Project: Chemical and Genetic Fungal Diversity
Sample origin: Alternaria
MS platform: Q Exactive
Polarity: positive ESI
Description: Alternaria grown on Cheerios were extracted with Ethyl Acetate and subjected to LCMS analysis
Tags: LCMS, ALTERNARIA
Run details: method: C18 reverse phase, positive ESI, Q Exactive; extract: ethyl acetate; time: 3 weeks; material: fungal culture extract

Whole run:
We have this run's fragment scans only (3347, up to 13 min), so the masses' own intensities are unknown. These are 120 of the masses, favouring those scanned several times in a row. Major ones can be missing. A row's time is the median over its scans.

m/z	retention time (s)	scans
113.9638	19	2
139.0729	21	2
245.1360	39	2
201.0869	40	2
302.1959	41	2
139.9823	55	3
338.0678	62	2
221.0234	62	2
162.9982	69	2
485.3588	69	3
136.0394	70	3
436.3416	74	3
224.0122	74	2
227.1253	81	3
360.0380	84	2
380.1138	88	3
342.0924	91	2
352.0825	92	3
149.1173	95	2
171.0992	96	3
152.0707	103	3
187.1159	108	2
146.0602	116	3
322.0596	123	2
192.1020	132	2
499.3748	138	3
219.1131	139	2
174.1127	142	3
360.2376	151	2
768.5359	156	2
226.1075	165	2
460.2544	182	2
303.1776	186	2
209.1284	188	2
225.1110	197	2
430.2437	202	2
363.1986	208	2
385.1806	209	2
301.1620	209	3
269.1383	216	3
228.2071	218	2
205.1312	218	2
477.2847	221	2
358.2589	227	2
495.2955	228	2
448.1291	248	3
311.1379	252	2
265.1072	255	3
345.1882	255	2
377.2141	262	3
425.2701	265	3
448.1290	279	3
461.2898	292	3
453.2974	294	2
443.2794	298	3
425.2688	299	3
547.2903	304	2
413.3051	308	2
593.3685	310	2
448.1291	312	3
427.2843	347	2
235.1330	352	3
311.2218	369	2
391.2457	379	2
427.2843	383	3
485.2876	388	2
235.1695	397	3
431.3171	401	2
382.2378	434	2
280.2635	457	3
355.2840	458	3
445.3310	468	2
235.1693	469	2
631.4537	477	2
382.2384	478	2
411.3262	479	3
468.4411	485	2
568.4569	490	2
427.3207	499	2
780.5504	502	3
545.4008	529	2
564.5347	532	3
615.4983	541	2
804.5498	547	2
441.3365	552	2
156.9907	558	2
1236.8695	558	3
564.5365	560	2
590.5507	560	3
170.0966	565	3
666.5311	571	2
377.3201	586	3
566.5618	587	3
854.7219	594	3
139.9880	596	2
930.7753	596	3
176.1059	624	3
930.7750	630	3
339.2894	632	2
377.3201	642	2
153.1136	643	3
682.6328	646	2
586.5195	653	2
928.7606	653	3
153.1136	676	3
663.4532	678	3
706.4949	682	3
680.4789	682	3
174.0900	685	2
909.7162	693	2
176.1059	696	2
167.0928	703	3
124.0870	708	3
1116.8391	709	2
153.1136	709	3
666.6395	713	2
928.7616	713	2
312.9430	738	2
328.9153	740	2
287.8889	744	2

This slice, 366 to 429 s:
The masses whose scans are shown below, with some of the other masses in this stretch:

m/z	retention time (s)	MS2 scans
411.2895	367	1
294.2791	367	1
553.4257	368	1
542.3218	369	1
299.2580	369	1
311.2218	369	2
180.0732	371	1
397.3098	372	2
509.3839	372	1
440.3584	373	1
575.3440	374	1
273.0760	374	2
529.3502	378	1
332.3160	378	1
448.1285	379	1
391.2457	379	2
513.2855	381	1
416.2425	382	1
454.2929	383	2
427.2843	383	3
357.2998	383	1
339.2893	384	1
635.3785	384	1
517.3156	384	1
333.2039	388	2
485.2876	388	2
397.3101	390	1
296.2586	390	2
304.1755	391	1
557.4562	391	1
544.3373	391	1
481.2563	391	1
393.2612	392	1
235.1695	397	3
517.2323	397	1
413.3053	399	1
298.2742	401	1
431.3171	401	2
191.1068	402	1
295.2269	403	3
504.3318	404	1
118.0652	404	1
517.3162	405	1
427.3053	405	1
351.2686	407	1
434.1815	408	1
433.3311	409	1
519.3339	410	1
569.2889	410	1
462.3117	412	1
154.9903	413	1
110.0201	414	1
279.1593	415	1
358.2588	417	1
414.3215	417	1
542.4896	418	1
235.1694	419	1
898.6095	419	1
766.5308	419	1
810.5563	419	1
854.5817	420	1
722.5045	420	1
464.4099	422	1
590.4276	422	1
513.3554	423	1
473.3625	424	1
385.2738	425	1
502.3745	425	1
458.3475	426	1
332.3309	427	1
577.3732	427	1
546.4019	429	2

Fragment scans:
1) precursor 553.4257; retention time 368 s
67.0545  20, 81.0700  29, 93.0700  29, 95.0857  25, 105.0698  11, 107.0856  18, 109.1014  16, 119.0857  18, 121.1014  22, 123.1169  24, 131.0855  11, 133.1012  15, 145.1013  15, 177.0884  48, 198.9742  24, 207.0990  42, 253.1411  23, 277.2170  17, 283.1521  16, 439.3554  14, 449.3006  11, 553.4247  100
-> The ion is C36H57O4+. A better scan would help confirm this. (p = 0.96).
Assigned peaks:
67.0545: C5H7+
81.0700: C6H9+
93.0700: C7H9+
95.0857: C7H11+
105.0698: C8H9+
107.0856: C8H11+
109.1014: C8H13+
119.0857: C9H11+
123.1169: C9H15+
131.0855: C10H11+
133.1012: C10H13+
145.1013: C11H13+
277.2170: C18H29O2+
553.4247: precursor

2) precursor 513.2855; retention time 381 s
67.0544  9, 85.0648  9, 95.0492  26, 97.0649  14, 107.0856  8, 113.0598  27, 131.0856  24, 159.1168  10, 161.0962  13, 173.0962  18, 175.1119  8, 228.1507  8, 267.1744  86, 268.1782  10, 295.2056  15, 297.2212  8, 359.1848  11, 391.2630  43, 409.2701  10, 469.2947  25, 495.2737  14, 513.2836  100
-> Formula only (level 4): ion C30H41O7+; adduct uncertain.
Assigned peaks:
67.0544: C5H7+
85.0648: C5H9O+
95.0492: C6H7O+
97.0649: C6H9O+
107.0856: C8H11+
113.0598: C6H9O2+
131.0856: C10H11+
159.1168: C12H15+
161.0962: C11H13O+
173.0962: C12H13O+
175.1119: C12H15O+
267.1744: C19H23O+
295.2056: C21H27O+
297.2212: C21H29O+
359.1848: C21H27O5+
391.2630: C27H35O2+
469.2947: C29H41O5+
495.2737: C30H39O6+
513.2836: precursor

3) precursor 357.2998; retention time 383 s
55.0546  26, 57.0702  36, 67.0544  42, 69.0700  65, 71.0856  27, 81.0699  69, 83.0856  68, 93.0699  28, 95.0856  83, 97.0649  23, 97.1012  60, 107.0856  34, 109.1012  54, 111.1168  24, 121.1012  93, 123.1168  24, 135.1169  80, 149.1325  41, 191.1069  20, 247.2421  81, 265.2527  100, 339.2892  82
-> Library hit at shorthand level: MG 18:1 | C21H40O4 | [M+H]+.
Assigned peaks:
55.0546: C4H7+
57.0702: C4H9+
67.0544: C5H7+
69.0700: C5H9+
71.0856: C5H11+
81.0699: C6H9+
83.0856: C6H11+
93.0699: C7H9+
95.0856: C7H11+
97.0649: C6H9O+
97.1012: C7H13+
107.0856: C8H11+
109.1012: C8H13+
111.1168: C8H15+
123.1168: C9H15+
135.1169: C10H15+
149.1325: C11H17+
247.2421: C18H31+
265.2527: C18H33O+
339.2892: C21H39O3+

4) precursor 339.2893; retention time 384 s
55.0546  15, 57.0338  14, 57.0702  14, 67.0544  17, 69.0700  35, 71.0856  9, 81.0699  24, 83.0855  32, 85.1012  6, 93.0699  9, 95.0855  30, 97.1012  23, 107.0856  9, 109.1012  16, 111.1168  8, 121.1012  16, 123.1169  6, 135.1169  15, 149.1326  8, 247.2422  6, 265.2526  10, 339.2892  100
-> Elutes with scan 3, and the two masses fit one molecule, C21H40O4, as [M+H]+ there and [M+H-H2O]+ here. The ion is then C21H39O3+.
Assigned peaks:
55.0546: C4H7+
57.0338: C3H5O+
57.0702: C4H9+
67.0544: C5H7+
69.0700: C5H9+
71.0856: C5H11+
81.0699: C6H9+
83.0855: C6H11+
85.1012: C6H13+
93.0699: C7H9+
95.0855: C7H11+
97.1012: C7H13+
107.0856: C8H11+
109.1012: C8H13+
111.1168: C8H15+
123.1169: C9H15+
135.1169: C10H15+
149.1326: C11H17+
247.2422: C18H31+
265.2526: C18H33O+
339.2892: precursor

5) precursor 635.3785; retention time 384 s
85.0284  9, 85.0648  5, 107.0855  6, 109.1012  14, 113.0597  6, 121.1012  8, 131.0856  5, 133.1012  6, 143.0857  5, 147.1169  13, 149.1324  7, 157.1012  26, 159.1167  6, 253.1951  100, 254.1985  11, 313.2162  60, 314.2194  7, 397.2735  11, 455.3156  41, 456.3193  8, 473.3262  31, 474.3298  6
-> Likely formula C35H54O10 ([M+H]+, ion C35H55O10+). (p = 0.98). Likely class: Steroids and steroid derivatives.
Assigned peaks:
85.0284: C4H5O2+
85.0648: C5H9O+
107.0855: C8H11+
109.1012: C8H13+
113.0597: C6H9O2+
131.0856: C10H11+
133.1012: C10H13+
143.0857: C11H11+
147.1169: C11H15+
149.1324: C11H17+
157.1012: C12H13+
159.1167: C12H15+
253.1951: C19H25+
313.2162: C21H29O2+
397.2735: C26H37O3+
455.3156: C29H43O4+
473.3262: C29H45O5+
Ranked candidates for C35H54O10 [M+H]+:
CC(=O)OC1CCC2(C)C(=CCC3C2CCC2(C)C3CC3OC4(CCC(C)(COC5OC(CO)C(O)C(O)C5O)O4)C(C)C32)C1 (in silico), p=12%
not listed, p=88%

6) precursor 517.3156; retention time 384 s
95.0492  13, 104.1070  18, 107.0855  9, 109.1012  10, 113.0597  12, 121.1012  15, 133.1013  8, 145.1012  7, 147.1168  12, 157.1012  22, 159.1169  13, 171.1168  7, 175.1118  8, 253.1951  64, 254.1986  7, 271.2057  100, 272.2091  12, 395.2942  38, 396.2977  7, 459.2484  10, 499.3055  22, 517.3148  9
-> Likely formula C30H44O7 ([M+H]+, ion C30H45O7+). (p = 0.98).
Assigned peaks:
95.0492: C6H7O+
107.0855: C8H11+
109.1012: C8H13+
113.0597: C6H9O2+
133.1013: C10H13+
145.1012: C11H13+
147.1168: C11H15+
157.1012: C12H13+
159.1169: C12H15+
171.1168: C13H15+
175.1118: C12H15O+
253.1951: C19H25+
271.2057: C19H27O+
395.2942: C27H39O2+
499.3055: C30H43O6+
517.3148: precursor

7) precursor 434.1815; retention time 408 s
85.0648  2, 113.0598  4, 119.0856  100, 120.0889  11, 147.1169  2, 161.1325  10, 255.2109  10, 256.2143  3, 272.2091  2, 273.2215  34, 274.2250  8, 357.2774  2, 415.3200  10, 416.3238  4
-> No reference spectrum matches. Formula: undetermined. By mass alone: 161.1325 C12H17+, 119.0856 C9H11+.

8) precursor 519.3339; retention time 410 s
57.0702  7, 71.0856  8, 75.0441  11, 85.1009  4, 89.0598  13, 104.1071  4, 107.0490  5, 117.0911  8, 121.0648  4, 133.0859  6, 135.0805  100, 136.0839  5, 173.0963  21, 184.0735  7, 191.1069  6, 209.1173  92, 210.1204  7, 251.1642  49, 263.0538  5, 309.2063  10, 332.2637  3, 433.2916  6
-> Best ion formula, uncertain: C30H47O7+. (p = 0.61).
Assigned peaks:
57.0702: C4H9+
71.0856: C5H11+
75.0441: C3H7O2+
107.0490: C7H7O+
117.0911: C6H13O2+
135.0805: C9H11O+
173.0963: C12H13O+
191.1069: C12H15O2+
209.1173: C12H17O3+
251.1642: C15H23O3+
309.2063: C18H29O4+

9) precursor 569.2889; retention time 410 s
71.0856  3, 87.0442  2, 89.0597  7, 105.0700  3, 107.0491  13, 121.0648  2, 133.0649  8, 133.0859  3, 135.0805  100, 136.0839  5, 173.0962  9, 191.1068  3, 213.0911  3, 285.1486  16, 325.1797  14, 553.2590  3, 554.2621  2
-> Tentatively CC(C)(c1ccc(O)cc1)c1ccc(OCC(O)COc2ccc(C(C)(C)c3ccc(OCC4CO4)cc3)cc2)cc1 or a related isomer (C36H40O6, [M+H]+). (p = 0.51). Likely class: Benzene and substituted derivatives.
Assigned peaks:
107.0491: C7H7O+
133.0649: C9H9O+
135.0805: C9H11O+
173.0962: C12H13O+
285.1486: C18H21O3+
325.1797: C21H25O3+

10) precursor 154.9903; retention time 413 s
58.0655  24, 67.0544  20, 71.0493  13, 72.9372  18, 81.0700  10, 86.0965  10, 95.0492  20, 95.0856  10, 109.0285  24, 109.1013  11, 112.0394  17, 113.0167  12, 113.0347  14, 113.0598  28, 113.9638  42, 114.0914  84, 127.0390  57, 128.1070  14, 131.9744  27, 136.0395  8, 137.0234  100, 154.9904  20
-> Likely iron adduct ion: FeC4H7N2O+. A better scan would help confirm this. (p = 0.91)

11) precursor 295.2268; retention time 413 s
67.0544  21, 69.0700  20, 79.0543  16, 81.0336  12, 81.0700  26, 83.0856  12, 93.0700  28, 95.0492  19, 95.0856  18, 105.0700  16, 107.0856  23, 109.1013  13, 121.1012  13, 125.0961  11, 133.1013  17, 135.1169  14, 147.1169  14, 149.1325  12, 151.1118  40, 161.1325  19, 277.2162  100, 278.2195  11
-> Tentatively the lipid FA 18:3;O (C18H30O3, [M+H]+). (p = 0.56).
Assigned peaks:
67.0544: C5H7+
69.0700: C5H9+
79.0543: C6H7+
81.0336: C5H5O+
81.0700: C6H9+
83.0856: C6H11+
93.0700: C7H9+
95.0492: C6H7O+
95.0856: C7H11+
105.0700: C8H9+
107.0856: C8H11+
109.1013: C8H13+
125.0961: C8H13O+
133.1013: C10H13+
135.1169: C10H15+
147.1169: C11H15+
149.1325: C11H17+
151.1118: C10H15O+
161.1325: C12H17+
277.2162: C18H29O2+

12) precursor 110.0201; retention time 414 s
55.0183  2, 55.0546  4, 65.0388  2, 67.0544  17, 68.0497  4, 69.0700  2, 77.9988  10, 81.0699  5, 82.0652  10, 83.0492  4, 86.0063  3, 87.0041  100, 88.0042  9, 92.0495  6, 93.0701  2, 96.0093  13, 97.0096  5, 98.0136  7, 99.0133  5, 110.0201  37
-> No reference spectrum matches. Formula: undetermined.

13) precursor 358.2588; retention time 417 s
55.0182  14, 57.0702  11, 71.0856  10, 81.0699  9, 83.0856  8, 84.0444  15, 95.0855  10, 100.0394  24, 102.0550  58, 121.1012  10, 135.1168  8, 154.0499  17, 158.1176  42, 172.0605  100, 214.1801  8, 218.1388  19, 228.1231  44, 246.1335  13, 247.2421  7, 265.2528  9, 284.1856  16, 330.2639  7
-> Likely formula C19H35NO5 ([M+H]+, ion C19H36NO5+). (p = 0.88).
Assigned peaks:
55.0182: C3H3O+
57.0702: C4H9+
71.0856: C5H11+
81.0699: C6H9+
83.0856: C6H11+
84.0444: C4H6NO+
95.0855: C7H11+
100.0394: C4H6NO2+
102.0550: C4H8NO2+
135.1168: C10H15+
154.0499: C7H8NO3+
158.1176: C8H16NO2+
172.0605: C7H10NO4+
214.1801: C12H24NO2+
218.1388: C10H20NO4+
228.1231: C11H18NO4+
246.1335: C11H20NO5+
247.2421: C18H31+
265.2528: C18H33O+
284.1856: C15H26NO4+
330.2639: C18H36NO4+

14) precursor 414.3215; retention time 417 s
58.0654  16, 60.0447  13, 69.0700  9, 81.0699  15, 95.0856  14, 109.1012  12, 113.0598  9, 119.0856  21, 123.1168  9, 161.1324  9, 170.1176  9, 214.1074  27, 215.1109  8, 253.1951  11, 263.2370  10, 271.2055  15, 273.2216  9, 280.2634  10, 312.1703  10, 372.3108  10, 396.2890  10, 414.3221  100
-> Best ion formula, uncertain: C23H44NO5+. (p = 0.55).
Assigned peaks:
58.0654: C3H8N+
60.0447: C2H6NO+
69.0700: C5H9+
81.0699: C6H9+
95.0856: C7H11+
109.1012: C8H13+
113.0598: C6H9O2+
119.0856: C9H11+
123.1168: C9H15+
161.1324: C12H17+
170.1176: C9H16NO2+
214.1074: C10H16NO4+
263.2370: C18H31O+
280.2634: C18H34NO+
372.3108: C21H42NO4+
414.3221: precursor

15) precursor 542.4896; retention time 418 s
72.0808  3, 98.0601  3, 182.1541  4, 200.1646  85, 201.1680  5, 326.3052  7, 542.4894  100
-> Best ion formula, uncertain: C31H64N3O4+. (p = 0.58).
Assigned peaks:
182.1541: C11H20NO+
200.1646: C11H22NO2+
326.3052: C20H40NO2+
542.4894: precursor

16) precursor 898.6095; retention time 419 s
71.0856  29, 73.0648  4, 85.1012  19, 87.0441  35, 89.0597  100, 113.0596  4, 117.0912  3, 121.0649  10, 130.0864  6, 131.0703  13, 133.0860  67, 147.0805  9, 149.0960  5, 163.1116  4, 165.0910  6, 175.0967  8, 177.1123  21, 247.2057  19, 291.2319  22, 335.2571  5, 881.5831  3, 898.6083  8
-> Tentatively CCCCCCCCCc1ccc(OCCOCCOCCOCCOCCOCCOCCOCCOCCOCCOCCOCCOCCOCCOCCO)cc1 or a related isomer (C45H84O16, [M+NH4]+). (p = 0.52).
Assigned peaks:
71.0856: C5H11+
85.1012: C6H13+
87.0441: C4H7O2+
89.0597: C4H9O2+
121.0649: C8H9O+
131.0703: C6H11O3+
133.0860: C6H13O3+
147.0805: C10H11O+
149.0960: C10H13O+
165.0910: C10H13O2+
175.0967: C8H15O4+
177.1123: C8H17O4+
247.2057: C17H27O+
291.2319: C19H31O2+
335.2571: C21H35O3+
898.6083: precursor
Ranked candidates for C45H84O16 [M+NH4]+:
CCCCCCCCCc1ccc(OCCOCCOCCOCCOCCOCCOCCOCCOCCOCCOCCOCCOCCOCCOCCO)cc1, p=39%
CCC(C)CCC(CC)c1ccc(OCCOCCOCCOCCOCCOCCOCCOCCOCCOCCOCCOCCOCCOCCOCCO)cc1, p=4%
not listed, p=57%

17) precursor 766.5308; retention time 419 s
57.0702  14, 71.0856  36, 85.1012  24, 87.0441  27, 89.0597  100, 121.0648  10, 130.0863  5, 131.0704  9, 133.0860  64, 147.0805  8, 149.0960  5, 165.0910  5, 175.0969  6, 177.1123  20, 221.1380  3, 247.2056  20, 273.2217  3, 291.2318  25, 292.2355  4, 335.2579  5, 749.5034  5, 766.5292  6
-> Tentatively CCCCCCCCCc1ccc(OCCOCCOCCOCCOCCOCCOCCOCCOCCOCCOCCOCCO)cc1 or a related isomer (C39H72O13, [M+NH4]+). (p = 0.52).
Assigned peaks:
57.0702: C4H9+
71.0856: C5H11+
85.1012: C6H13+
87.0441: C4H7O2+
89.0597: C4H9O2+
121.0648: C8H9O+
131.0704: C6H11O3+
133.0860: C6H13O3+
147.0805: C10H11O+
149.0960: C10H13O+
165.0910: C10H13O2+
175.0969: C8H15O4+
177.1123: C8H17O4+
247.2056: C17H27O+
291.2318: C19H31O2+
335.2579: C21H35O3+
749.5034: C39H73O13+
766.5292: precursor
Ranked candidates for C39H72O13 [M+NH4]+:
CCCCCCCCCc1ccc(OCCOCCOCCOCCOCCOCCOCCOCCOCCOCCOCCOCCO)cc1, p=33%
CCCCCCC(C)(C)c1ccc(OCCOCCOCCOCCOCCOCCOCCOCCOCCOCCOCCOCCO)cc1, p=4%
not listed, p=63%

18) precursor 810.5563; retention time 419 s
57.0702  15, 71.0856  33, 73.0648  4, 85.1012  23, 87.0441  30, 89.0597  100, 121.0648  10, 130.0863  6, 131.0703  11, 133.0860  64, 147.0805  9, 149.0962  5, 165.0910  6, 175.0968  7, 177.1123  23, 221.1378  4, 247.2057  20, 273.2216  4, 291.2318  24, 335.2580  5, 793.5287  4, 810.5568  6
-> Tentatively CCCCCCCCCc1ccc(OCCOCCOCCOCCOCCOCCOCCOCCOCCOCCOCCOCCOCCO)cc1 or a related isomer (C41H76O14, [M+NH4]+). (p = 0.52).
Assigned peaks:
57.0702: C4H9+
71.0856: C5H11+
85.1012: C6H13+
87.0441: C4H7O2+
89.0597: C4H9O2+
121.0648: C8H9O+
131.0703: C6H11O3+
133.0860: C6H13O3+
147.0805: C10H11O+
149.0962: C10H13O+
165.0910: C10H13O2+
175.0968: C8H15O4+
177.1123: C8H17O4+
247.2057: C17H27O+
291.2318: C19H31O2+
335.2580: C21H35O3+
810.5568: precursor
Ranked candidates for C41H76O14 [M+NH4]+:
CCCCCCCCCc1ccc(OCCOCCOCCOCCOCCOCCOCCOCCOCCOCCOCCOCCOCCO)cc1, p=23%
CCCCCCC(C)(C)c1ccc(OCCOCCOCCOCCOCCOCCOCCOCCOCCOCCOCCOCCOCCO)cc1, p=5%
CCC(C)CCC(CC)c1ccc(OCCOCCOCCOCCOCCOCCOCCOCCOCCOCCOCCOCCOCCO)cc1, p=5%
CCCCCC(C)(CC)c1ccc(OCCOCCOCCOCCOCCOCCOCCOCCOCCOCCOCCOCCOCCO)cc1, p=3%
not listed, p=64%

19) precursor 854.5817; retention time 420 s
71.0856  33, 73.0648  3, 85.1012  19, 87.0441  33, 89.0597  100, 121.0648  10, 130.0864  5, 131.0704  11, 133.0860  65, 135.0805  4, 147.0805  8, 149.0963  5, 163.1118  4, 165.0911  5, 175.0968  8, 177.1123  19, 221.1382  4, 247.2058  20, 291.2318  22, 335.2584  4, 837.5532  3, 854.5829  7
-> Tentatively CCCCCCCCCc1ccc(OCCOCCOCCOCCOCCOCCOCCOCCOCCOCCOCCOCCOCCOCCO)cc1 or a related isomer (C43H80O15, [M+NH4]+). (p = 0.52).
Assigned peaks:
71.0856: C5H11+
85.1012: C6H13+
87.0441: C4H7O2+
89.0597: C4H9O2+
121.0648: C8H9O+
131.0704: C6H11O3+
133.0860: C6H13O3+
147.0805: C10H11O+
149.0963: C10H13O+
165.0911: C10H13O2+
175.0968: C8H15O4+
177.1123: C8H17O4+
247.2058: C17H27O+
291.2318: C19H31O2+
854.5829: precursor
Ranked candidates for C43H80O15 [M+NH4]+:
CCCCCCCCCc1ccc(OCCOCCOCCOCCOCCOCCOCCOCCOCCOCCOCCOCCOCCOCCO)cc1, p=33%
CCC(C)CCC(CC)c1ccc(OCCOCCOCCOCCOCCOCCOCCOCCOCCOCCOCCOCCOCCOCCO)cc1, p=6%
CCCCCCC(C)(C)c1ccc(OCCOCCOCCOCCOCCOCCOCCOCCOCCOCCOCCOCCOCCOCCO)cc1, p=4%
not listed, p=57%

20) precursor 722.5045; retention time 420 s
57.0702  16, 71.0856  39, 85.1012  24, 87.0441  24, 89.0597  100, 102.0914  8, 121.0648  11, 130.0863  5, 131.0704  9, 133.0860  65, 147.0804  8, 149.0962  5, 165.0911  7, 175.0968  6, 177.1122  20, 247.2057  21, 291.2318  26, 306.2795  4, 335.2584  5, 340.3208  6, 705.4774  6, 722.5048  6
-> Tentatively CCCCCCCCCc1ccc(OCCOCCOCCOCCOCCOCCOCCOCCOCCOCCOCCO)cc1 or a related isomer (C37H68O12, [M+NH4]+). (p = 0.52).
Assigned peaks:
57.0702: C4H9+
71.0856: C5H11+
85.1012: C6H13+
87.0441: C4H7O2+
89.0597: C4H9O2+
121.0648: C8H9O+
131.0704: C6H11O3+
133.0860: C6H13O3+
147.0804: C10H11O+
149.0962: C10H13O+
165.0911: C10H13O2+
175.0968: C8H15O4+
177.1122: C8H17O4+
247.2057: C17H27O+
291.2318: C19H31O2+
335.2584: C21H35O3+
340.3208: C21H42NO2+
705.4774: C37H69O12+
722.5048: precursor
Ranked candidates for C37H68O12 [M+NH4]+:
CCCCCCCCCc1ccc(OCCOCCOCCOCCOCCOCCOCCOCCOCCOCCOCCO)cc1, p=37%
CCCCCCC(C)(C)c1ccc(OCCOCCOCCOCCOCCOCCOCCOCCOCCOCCOCCO)cc1, p=11%
CCC(C)CCC(CC)c1ccc(OCCOCCOCCOCCOCCOCCOCCOCCOCCOCCOCCO)cc1, p=6%
not listed, p=46%

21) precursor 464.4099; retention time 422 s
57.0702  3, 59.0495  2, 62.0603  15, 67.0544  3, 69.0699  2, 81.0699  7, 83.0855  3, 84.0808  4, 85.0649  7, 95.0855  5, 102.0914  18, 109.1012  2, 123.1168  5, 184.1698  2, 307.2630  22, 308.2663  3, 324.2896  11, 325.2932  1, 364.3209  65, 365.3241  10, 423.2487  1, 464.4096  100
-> Likely formula C29H53NO3 ([M+H]+, ion C29H54NO3+). (p = 0.82). Likely class: Fatty Acyls.
Assigned peaks:
57.0702: C4H9+
62.0603: C2H8NO+
67.0544: C5H7+
81.0699: C6H9+
84.0808: C5H10N+
85.0649: C5H9O+
95.0855: C7H11+
102.0914: C5H12NO+
123.1168: C9H15+
307.2630: C20H35O2+
324.2896: C20H38NO2+
364.3209: C23H42NO2+
464.4096: precursor
Ranked candidates for C29H53NO3 [M+H]+:
CCCCCC=CCC=CCCCCCCCC(=O)OCCN1C(C)(C)CC(O)CC1(C)C (in silico), p=20%
not listed, p=80%

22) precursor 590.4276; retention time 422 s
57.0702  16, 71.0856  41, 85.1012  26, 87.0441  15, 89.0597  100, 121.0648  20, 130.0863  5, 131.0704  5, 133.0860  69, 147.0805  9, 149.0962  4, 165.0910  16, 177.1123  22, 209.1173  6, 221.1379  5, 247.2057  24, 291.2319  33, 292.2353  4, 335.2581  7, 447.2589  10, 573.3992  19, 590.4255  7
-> Tentatively CCCCCCCCCc1ccc(OCCOCCOCCOCCOCCOCCOCCOCCO)cc1 or a related isomer (C31H56O9, [M+NH4]+). (p = 0.52).
Assigned peaks:
57.0702: C4H9+
71.0856: C5H11+
85.1012: C6H13+
87.0441: C4H7O2+
121.0648: C8H9O+
131.0704: C6H11O3+
147.0805: C10H11O+
165.0910: C10H13O2+
209.1173: C12H17O3+
247.2057: C17H27O+
291.2319: C19H31O2+
447.2589: C22H39O9+
573.3992: C31H57O9+
590.4255: precursor
Ranked candidates for C31H56O9 [M+NH4]+:
CCCCCCCCCc1ccc(OCCOCCOCCOCCOCCOCCOCCOCCO)cc1, p=30%
CCCCCCC(C)(C)c1ccc(OCCOCCOCCOCCOCCOCCOCCOCCO)cc1, p=20%
not listed, p=50%

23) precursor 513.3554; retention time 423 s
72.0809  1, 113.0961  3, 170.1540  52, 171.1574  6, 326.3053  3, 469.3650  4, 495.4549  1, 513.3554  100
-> The ion is C30H50NaO5+. Another ion of the same compound would help confirm this.

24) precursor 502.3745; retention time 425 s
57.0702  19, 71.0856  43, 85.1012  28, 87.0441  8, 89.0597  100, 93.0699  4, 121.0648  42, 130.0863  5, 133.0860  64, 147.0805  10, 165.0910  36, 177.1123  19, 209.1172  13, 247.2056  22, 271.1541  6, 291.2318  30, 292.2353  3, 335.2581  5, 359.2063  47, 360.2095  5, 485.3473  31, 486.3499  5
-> Likely formula C27H48O7 ([M+NH4]+, ion C27H52NO7+). (p = 0.98).
Assigned peaks:
57.0702: C4H9+
71.0856: C5H11+
85.1012: C6H13+
87.0441: C4H7O2+
121.0648: C8H9O+
147.0805: C10H11O+
165.0910: C10H13O2+
209.1172: C12H17O3+
247.2056: C17H27O+
271.1541: C14H23O5+
359.2063: C18H31O7+
485.3473: C27H49O7+
Ranked candidates for C27H48O7 [M+NH4]+:
CCCCCCC(C)(C)c1ccc(OCCOCCOCCOCCOCCOCCO)cc1, p=21%
CCCCCCCCCc1ccc(OCCOCCOCCOCCOCCOCCO)cc1, p=14%
not listed, p=65%

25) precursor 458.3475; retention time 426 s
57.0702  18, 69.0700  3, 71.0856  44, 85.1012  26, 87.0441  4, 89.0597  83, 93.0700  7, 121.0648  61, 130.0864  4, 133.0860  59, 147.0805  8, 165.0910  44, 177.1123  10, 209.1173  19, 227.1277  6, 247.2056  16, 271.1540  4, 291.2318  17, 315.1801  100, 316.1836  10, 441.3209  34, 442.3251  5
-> Likely formula C25H44O6 ([M+NH4]+, ion C25H48NO6+). (p = 0.98).
Assigned peaks:
57.0702: C4H9+
71.0856: C5H11+
85.1012: C6H13+
87.0441: C4H7O2+
93.0700: C7H9+
121.0648: C8H9O+
147.0805: C10H11O+
165.0910: C10H13O2+
209.1173: C12H17O3+
227.1277: C12H19O4+
247.2056: C17H27O+
271.1540: C14H23O5+
315.1801: C16H27O6+
441.3209: C25H45O6+
Ranked candidates for C25H44O6 [M+NH4]+:
CCCCCCC(C)(C)c1ccc(OCCOCCOCCOCCOCCO)cc1, p=28%
CCCCCCCCCc1ccc(OCCOCCOCCOCCOCCO)cc1, p=14%
not listed, p=58%

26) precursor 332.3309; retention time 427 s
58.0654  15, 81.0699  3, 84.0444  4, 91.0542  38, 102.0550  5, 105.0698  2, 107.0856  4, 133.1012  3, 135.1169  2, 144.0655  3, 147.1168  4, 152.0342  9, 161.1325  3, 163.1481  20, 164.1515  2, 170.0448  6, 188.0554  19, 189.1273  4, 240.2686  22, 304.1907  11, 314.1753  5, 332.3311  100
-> Likely Benzyl-dimethyl-tetradecylammonium, CCCCCCCCCCCCCC[N+](C)(C)Cc1ccccc1 or a close isomer (C23H42N, [M]+). (p = 0.90).
Assigned peaks:
58.0654: C3H8N+
81.0699: C6H9+
91.0542: C7H7+
105.0698: C8H9+
107.0856: C8H11+
133.1012: C10H13+
135.1169: C10H15+
147.1168: C11H15+
161.1325: C12H17+
163.1481: C12H19+
240.2686: C16H34N+
332.3311: precursor
Ranked candidates for C23H42N [M]+:
Benzyl-dimethyl-tetradecylammonium, CCCCCCCCCCCCCC[N+](C)(C)Cc1ccccc1, p=33%
not listed, p=67%

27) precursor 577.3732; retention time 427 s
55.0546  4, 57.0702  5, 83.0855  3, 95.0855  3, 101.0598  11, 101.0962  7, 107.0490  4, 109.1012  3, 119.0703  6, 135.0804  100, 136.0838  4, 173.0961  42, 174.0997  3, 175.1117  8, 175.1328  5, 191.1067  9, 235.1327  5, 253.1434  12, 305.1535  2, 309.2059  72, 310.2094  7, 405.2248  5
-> Likely formula C33H52O8 ([M+H]+, ion C33H53O8+). (p = 0.79).
Assigned peaks:
57.0702: C4H9+
101.0598: C5H9O2+
101.0962: C6H13O+
119.0703: C5H11O3+
135.0804: C9H11O+
173.0961: C12H13O+
175.1117: C12H15O+
175.1328: C9H19O3+
191.1067: C12H15O2+
235.1327: C14H19O3+
253.1434: C14H21O4+
309.2059: C18H29O4+
Ranked candidates for C33H52O8 [M+H]+:
CCCCOCCOCC(O)COc1ccc(C(C)(C)c2ccc(OCC(O)COCCOCCCC)cc2)cc1 (in silico), p=17%
not listed, p=83%

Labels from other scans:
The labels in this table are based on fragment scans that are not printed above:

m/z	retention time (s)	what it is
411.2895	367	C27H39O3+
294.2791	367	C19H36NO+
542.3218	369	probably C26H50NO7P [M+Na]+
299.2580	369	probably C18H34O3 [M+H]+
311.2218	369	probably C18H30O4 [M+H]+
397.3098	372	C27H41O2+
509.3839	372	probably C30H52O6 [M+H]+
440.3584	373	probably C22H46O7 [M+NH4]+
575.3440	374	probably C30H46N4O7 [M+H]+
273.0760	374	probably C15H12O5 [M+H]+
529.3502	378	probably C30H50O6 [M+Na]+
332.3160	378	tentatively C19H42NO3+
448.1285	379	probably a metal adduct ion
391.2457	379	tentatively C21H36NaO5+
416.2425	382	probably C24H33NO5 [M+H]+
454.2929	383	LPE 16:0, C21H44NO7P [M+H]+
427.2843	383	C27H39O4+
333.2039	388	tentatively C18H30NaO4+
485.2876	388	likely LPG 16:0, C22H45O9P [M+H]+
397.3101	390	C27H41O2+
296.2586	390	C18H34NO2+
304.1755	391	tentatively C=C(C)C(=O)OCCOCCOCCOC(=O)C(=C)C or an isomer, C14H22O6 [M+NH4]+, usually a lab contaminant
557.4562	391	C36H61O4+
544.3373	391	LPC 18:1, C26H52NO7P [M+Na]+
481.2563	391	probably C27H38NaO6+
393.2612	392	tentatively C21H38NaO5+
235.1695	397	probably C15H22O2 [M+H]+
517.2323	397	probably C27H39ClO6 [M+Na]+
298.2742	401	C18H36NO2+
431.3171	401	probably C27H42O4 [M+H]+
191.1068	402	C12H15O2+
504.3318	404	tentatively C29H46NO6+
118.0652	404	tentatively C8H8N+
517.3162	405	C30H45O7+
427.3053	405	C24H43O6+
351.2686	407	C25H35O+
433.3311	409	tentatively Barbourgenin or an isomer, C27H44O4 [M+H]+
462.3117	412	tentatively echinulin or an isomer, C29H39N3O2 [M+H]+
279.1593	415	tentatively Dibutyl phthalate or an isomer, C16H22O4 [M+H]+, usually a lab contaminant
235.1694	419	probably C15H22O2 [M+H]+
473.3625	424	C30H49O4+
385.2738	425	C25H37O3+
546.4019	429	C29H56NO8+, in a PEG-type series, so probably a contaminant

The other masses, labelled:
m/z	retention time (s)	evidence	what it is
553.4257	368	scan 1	probably C36H57O4+
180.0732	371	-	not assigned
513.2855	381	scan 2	C30H41O7+
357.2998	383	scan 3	putatively MG 18:1, C21H40O4 [M+H]+
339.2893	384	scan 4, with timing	probably [M+H-H2O]+ of the molecule that gives 357.2998 (putatively MG 18:1)
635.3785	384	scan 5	probably C35H54O10 [M+H]+
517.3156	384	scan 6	probably C30H44O7 [M+H]+
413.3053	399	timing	probably [M+H-H2O]+ of the molecule that gives 431.3171 (C27H42O4)
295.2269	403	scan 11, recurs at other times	tentatively FA 18:3;O, C18H30O3 [M+H]+ (perhaps background, or a peak's tail)
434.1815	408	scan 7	not assigned
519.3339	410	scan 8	tentatively C30H47O7+
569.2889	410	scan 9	tentatively CC(C)(c1ccc(O)cc1)c1ccc(OCC(O)COc2ccc(C(C)(C)c3ccc(OCC4CO4)cc3)cc2)cc1 or an isomer, C36H40O6 [M+H]+, usually a lab contaminant
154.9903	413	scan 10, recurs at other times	probably an iron adduct ion (perhaps background, or a peak's tail)
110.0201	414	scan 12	not assigned
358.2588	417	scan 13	probably C19H35NO5 [M+H]+
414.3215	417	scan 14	tentatively C23H44NO5+, in a PEG-type series, so probably a contaminant
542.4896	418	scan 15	tentatively C31H64N3O4+
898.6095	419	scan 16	tentatively CCCCCCCCCc1ccc(OCCOCCOCCOCCOCCOCCOCCOCCOCCOCCOCCOCCOCCOCCOCCO)cc1 or an isomer, C45H84O16 [M+NH4]+, usually a lab contaminant
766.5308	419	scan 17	tentatively CCCCCCCCCc1ccc(OCCOCCOCCOCCOCCOCCOCCOCCOCCOCCOCCOCCO)cc1 or an isomer, C39H72O13 [M+NH4]+, usually a lab contaminant
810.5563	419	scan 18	tentatively CCCCCCCCCc1ccc(OCCOCCOCCOCCOCCOCCOCCOCCOCCOCCOCCOCCOCCO)cc1 or an isomer, C41H76O14 [M+NH4]+, usually a lab contaminant
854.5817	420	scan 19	tentatively CCCCCCCCCc1ccc(OCCOCCOCCOCCOCCOCCOCCOCCOCCOCCOCCOCCOCCOCCO)cc1 or an isomer, C43H80O15 [M+NH4]+, usually a lab contaminant
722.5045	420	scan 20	tentatively CCCCCCCCCc1ccc(OCCOCCOCCOCCOCCOCCOCCOCCOCCOCCOCCO)cc1 or an isomer, C37H68O12 [M+NH4]+, usually a lab contaminant
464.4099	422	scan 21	probably C29H53NO3 [M+H]+
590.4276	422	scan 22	tentatively CCCCCCCCCc1ccc(OCCOCCOCCOCCOCCOCCOCCOCCO)cc1 or an isomer, C31H56O9 [M+NH4]+, usually a lab contaminant
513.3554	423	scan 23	probably C30H50NaO5+
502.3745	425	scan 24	probably C27H48O7 [M+NH4]+, in a PEG-type series, so probably a contaminant
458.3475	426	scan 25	probably C25H44O6 [M+NH4]+, in a PEG-type series, so probably a contaminant
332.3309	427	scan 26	likely Benzyl-dimethyl-tetradecylammonium or an isomer, C23H42N [M]+, usually a lab contaminant
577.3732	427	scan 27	probably C33H52O8 [M+H]+

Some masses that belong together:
- At 383 s, 2 masses probably come from one molecule, putatively MG 18:1 (C21H40O4): 357.2998 [M+H]+ and 339.2893 [M+H-H2O]+.
- At 401 s, 2 masses probably come from one molecule, C27H42O4: 431.3171 [M+H]+ and 413.3053 [M+H-H2O]+.